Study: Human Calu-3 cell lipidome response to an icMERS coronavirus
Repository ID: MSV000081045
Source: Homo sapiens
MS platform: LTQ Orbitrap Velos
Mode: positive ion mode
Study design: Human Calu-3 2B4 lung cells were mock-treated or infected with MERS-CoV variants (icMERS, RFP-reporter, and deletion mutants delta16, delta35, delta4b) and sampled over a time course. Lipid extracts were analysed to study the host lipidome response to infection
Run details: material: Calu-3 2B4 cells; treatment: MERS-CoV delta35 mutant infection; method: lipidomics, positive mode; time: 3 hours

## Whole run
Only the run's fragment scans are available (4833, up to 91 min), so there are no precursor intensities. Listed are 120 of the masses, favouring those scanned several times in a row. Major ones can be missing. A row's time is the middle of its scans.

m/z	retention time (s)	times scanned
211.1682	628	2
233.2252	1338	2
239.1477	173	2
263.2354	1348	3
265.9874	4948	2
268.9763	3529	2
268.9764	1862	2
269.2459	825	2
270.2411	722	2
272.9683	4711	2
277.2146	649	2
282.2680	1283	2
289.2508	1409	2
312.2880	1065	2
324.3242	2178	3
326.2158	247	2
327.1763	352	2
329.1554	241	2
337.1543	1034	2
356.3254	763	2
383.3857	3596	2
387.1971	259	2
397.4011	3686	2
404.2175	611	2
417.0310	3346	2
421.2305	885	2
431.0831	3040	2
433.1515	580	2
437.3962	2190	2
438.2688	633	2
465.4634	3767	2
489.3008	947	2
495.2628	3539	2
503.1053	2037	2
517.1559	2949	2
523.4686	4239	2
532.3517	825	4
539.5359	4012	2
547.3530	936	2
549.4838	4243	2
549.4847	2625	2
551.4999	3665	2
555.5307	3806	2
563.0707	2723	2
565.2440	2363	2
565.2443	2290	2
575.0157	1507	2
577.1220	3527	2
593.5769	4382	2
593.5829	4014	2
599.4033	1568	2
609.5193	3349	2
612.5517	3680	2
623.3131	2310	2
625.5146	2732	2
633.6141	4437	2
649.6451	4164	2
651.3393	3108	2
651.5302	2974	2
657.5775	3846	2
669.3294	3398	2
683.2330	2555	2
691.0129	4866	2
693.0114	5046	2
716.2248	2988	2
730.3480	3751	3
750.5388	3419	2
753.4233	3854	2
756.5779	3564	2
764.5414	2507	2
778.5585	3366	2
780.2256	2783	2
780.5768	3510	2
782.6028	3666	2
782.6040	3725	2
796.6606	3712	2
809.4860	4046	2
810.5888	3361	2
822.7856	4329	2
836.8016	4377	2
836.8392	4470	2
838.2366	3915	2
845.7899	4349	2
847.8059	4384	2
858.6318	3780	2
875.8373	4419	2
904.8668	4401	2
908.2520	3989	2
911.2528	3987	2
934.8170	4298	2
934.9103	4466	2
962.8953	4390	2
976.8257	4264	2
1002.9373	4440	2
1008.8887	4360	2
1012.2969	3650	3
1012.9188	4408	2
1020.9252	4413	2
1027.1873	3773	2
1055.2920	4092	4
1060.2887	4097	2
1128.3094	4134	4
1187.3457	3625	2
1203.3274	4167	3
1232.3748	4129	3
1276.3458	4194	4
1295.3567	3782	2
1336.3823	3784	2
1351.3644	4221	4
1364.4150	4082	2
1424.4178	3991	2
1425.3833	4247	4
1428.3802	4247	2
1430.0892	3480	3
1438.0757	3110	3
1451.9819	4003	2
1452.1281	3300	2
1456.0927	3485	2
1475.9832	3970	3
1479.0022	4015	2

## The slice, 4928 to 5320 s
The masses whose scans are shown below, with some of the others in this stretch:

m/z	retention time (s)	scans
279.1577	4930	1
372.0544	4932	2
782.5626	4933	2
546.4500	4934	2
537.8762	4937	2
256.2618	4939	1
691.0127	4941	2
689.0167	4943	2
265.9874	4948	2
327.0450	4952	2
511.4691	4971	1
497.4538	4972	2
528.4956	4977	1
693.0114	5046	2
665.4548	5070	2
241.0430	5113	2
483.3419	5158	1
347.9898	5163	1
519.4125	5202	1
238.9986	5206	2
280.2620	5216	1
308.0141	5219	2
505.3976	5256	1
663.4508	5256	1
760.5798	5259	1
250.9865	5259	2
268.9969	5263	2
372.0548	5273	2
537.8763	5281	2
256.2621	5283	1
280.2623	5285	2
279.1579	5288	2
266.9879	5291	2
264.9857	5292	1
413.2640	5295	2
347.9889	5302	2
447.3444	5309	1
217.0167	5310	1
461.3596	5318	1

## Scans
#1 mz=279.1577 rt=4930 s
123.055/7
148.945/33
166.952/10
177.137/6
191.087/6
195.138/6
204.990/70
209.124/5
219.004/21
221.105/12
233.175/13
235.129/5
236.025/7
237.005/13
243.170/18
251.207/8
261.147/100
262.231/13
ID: Ion formula probably C16H23O4+. Much of the strong signal is not assigned to this ion.

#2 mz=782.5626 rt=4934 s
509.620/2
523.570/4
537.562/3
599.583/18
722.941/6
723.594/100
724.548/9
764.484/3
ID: Ion formula C42H82NNaO8P+; adduct and structure open. A better scan would help confirm this.

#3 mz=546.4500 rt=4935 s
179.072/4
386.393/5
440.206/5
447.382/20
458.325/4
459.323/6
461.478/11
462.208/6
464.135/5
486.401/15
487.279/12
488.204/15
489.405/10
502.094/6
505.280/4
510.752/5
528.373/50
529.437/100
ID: Ion formula probably C34H60NO4+. A better scan would help confirm this. Much of the strong signal is not assigned to this ion.

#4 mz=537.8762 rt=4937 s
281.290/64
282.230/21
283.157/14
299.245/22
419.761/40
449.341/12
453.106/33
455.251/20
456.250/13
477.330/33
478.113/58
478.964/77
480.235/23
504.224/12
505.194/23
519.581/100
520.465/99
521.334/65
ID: Likely inorganic or metal-containing ion. A better scan would help confirm this. Confidence 0.78.

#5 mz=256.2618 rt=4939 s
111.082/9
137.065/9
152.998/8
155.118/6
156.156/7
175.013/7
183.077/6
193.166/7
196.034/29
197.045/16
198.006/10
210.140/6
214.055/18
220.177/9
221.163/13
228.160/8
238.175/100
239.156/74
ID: Ion formula probably C16H34NO+. Much of the strong signal is not assigned to this ion.

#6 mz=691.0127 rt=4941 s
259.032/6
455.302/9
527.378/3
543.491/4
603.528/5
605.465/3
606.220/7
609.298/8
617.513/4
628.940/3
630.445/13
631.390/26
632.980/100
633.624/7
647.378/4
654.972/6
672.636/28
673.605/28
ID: Likely inorganic or metal-containing ion. A better scan would help confirm this. Confidence 0.78.

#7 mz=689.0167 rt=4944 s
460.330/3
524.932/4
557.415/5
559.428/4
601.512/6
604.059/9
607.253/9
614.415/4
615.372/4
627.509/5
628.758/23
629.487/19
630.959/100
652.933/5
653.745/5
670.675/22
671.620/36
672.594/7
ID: Likely inorganic or metal-containing ion. A better scan would help confirm this. Confidence 0.78.

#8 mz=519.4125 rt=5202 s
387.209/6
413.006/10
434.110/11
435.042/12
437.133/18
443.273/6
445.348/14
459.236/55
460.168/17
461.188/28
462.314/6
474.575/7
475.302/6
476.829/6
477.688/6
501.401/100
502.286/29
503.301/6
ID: Ion formula probably C31H55N2O4+.

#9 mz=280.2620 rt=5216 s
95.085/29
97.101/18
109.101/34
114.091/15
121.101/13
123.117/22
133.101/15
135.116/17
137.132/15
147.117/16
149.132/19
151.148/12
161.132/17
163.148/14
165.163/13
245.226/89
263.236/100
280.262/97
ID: Likely formula C18H33NO ([M+H]+, ion C18H34NO+). Confidence 0.87. Likely class: Fatty Acyls.
Peak formulas, by exact mass: 95.085 = C7H11+; 97.101 = C7H13+; 109.101 = C8H13+; 114.091 = C6H12NO+; 121.101 = C9H13+; 123.117 = C9H15+; 133.101 = C10H13+; 135.116 = C10H15+; 137.132 = C10H17+; 147.117 = C11H15+; 149.132 = C11H17+; 151.148 = C11H19+; 163.148 = C12H19+; 165.163 = C12H21+; 245.226 = C18H29+; 263.236 = C18H31O+; 280.262 = C18H34NO+ (precursor)

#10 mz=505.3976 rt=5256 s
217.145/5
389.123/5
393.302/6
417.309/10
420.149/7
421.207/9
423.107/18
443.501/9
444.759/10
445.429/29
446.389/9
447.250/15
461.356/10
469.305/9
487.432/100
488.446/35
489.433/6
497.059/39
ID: Ion formula probably C30H53N2O4+. A better scan would help confirm this.

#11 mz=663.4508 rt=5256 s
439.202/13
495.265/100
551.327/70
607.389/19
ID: Tentatively Tris(2,4-di-tert-butylphenyl)phosphate, CC(C)(C)c1ccc(OP(=O)(Oc2ccc(C(C)(C)C)cc2C(C)(C)C)Oc2ccc(C(C)(C)C)cc2C(C)(C)C)c(C(C)(C)C)c1 (C42H63O4P, [M+H]+). Confidence 0.54. Likely class: Organic phosphoric acids and derivatives.
Candidates for C42H63O4P [M+H]+, with the chance of each: Tris(2,4-di-tert-butylphenyl)phosphate, CC(C)(C)c1ccc(OP(=O)(Oc2ccc(C(C)(C)C)cc2C(C)(C)C)Oc2ccc(C(C)(C)C)cc2C(C)(C)C)c(C(C)(C)C)c1: 0.54; tris(3,5-ditert-butylphenyl) phosphate, CC(C)(C)c1cc(OP(=O)(Oc2cc(C(C)(C)C)cc(C(C)(C)C)c2)Oc2cc(C(C)(C)C)cc(C(C)(C)C)c2)cc(C(C)(C)C)c1: 0.04; something else: 0.42
Peak formulas, by exact mass: 439.202 = C26H32O4P+; 495.265 = C30H40O4P+; 551.327 = C34H48O4P+; 607.389 = C38H56O4P+

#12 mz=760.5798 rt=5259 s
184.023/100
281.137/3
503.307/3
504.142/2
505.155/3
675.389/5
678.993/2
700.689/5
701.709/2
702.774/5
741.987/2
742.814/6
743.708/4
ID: Probably PC 34:1, C42H82NO8P, as [M+H]+. Confidence 0.71.
Peak formulas, by exact mass: 184.023 = C7H6NO5+

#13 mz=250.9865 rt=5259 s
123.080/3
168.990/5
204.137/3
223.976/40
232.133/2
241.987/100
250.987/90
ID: Likely inorganic or metal-containing ion. Confidence 0.80.

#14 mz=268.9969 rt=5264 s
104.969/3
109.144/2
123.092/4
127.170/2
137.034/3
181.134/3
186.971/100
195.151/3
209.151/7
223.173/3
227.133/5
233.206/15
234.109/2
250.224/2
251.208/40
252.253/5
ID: Reads as salt cluster ion (C6H9O6Na4+). A better scan would help confirm this. Confidence 0.95.

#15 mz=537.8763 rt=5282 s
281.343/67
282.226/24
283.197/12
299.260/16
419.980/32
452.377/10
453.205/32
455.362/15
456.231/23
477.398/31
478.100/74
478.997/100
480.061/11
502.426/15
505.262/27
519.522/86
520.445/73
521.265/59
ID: Likely inorganic or metal-containing ion. A better scan would help confirm this. Confidence 0.78.

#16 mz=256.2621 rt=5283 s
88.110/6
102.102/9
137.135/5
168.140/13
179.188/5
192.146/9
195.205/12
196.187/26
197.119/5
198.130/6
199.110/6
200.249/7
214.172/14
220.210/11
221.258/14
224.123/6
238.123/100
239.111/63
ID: Ion formula probably C16H34NO+. Much of the strong signal is not assigned to this ion.

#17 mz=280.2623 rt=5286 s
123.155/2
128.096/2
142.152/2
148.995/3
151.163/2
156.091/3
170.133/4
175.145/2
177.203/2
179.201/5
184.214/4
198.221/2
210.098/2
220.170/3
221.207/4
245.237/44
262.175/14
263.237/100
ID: Ion formula C18H34NO+; adduct and structure open. A better scan would help confirm this. Confidence 0.98.
Peak formulas, by exact mass: 263.237 = C18H31O+

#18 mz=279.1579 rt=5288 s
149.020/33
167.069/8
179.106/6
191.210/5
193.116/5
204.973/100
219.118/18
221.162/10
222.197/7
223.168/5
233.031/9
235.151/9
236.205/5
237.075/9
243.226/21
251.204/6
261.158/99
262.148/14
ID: Ion formula probably C16H23O4+. Much of the strong signal is not assigned to this ion.

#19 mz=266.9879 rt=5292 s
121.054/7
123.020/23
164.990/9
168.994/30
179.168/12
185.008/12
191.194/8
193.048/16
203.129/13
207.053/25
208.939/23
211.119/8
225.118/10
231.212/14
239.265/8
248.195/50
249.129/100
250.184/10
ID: Likely inorganic or metal-containing ion. A better scan would help confirm this. Confidence 0.78.

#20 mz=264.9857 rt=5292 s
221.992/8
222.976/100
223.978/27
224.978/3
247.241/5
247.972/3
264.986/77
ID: Losses from the precursor: C2H2O to 222.976. Tentative formulas, best first: C4H11O9P2+, score 0.11. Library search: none.

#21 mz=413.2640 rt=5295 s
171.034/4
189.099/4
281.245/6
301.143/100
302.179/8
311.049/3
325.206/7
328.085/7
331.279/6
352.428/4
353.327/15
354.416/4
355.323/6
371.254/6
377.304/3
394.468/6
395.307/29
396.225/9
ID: Ion formula probably C24H38NaO4+.

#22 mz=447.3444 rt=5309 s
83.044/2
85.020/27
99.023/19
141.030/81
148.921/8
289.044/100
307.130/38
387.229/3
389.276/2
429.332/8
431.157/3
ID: Ion formula probably C28H47O4+. A better scan would help confirm this. Much of the strong signal is not assigned to this ion.

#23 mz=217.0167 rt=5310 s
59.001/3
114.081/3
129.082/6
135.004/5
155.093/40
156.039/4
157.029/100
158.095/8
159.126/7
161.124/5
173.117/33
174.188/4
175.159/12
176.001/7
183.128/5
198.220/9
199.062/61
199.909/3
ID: Formula: undetermined. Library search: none.

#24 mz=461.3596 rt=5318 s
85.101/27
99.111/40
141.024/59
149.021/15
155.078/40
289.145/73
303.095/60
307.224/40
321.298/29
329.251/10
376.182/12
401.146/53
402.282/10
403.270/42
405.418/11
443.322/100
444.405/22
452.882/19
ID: Ion formula probably C29H49O4+. A better scan would help confirm this. Much of the strong signal is not assigned to this ion.

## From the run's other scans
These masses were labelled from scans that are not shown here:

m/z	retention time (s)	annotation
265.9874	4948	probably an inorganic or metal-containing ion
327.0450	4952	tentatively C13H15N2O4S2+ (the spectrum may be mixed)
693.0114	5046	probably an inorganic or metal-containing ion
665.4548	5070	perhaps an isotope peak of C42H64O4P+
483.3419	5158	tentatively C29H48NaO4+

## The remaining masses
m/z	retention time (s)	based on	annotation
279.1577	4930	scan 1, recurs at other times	tentatively C16H23O4+ (the spectrum may be mixed) (perhaps background, or a peak's tail)
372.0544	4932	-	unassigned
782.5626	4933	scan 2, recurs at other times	probably C42H82NNaO8P+ (perhaps background, or a peak's tail)
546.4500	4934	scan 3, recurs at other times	tentatively C34H60NO4+ (the spectrum may be mixed) (perhaps background, or a peak's tail)
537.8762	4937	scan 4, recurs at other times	probably an inorganic or metal-containing ion (perhaps background, or a peak's tail)
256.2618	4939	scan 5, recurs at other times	tentatively C16H34NO+ (the spectrum may be mixed) (perhaps background, or a peak's tail)
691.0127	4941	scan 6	probably an inorganic or metal-containing ion
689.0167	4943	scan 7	probably an inorganic or metal-containing ion
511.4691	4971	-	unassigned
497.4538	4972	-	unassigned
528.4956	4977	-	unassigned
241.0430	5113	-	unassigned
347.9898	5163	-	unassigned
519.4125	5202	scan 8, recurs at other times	tentatively C31H55N2O4+ (perhaps background, or a peak's tail)
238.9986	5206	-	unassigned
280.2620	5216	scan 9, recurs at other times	probably C18H33NO [M+H]+ (perhaps background, or a peak's tail)
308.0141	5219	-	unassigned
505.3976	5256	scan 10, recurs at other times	tentatively C30H53N2O4+ (perhaps background, or a peak's tail)
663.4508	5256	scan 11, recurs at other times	tentatively Tris(2,4-di-tert-butylphenyl)phosphate, C42H63O4P [M+H]+, usually a lab contaminant (perhaps background, or a peak's tail)
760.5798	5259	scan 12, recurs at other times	likely PC 34:1, C42H82NO8P [M+H]+ (perhaps background, or a peak's tail)
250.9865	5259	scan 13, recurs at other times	probably an inorganic or metal-containing ion (perhaps background, or a peak's tail)
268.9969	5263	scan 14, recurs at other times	probably a salt cluster ion (perhaps background, or a peak's tail)
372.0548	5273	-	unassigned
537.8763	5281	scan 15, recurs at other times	probably an inorganic or metal-containing ion (perhaps background, or a peak's tail)
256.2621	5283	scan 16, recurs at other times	tentatively C16H34NO+ (the spectrum may be mixed) (perhaps background, or a peak's tail)
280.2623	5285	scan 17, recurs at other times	probably C18H34NO+ (perhaps background, or a peak's tail)
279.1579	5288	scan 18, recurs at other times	tentatively C16H23O4+ (the spectrum may be mixed) (perhaps background, or a peak's tail)
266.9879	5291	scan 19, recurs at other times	probably an inorganic or metal-containing ion (perhaps background, or a peak's tail)
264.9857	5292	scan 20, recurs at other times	unassigned (perhaps background, or a peak's tail)
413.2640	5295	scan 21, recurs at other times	tentatively C24H38NaO4+ (perhaps background, or a peak's tail)
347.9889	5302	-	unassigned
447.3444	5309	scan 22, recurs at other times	tentatively C28H47O4+ (the spectrum may be mixed) (perhaps background, or a peak's tail)
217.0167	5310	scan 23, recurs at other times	unassigned (perhaps background, or a peak's tail)
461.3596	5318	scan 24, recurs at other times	tentatively C29H49O4+ (the spectrum may be mixed) (perhaps background, or a peak's tail)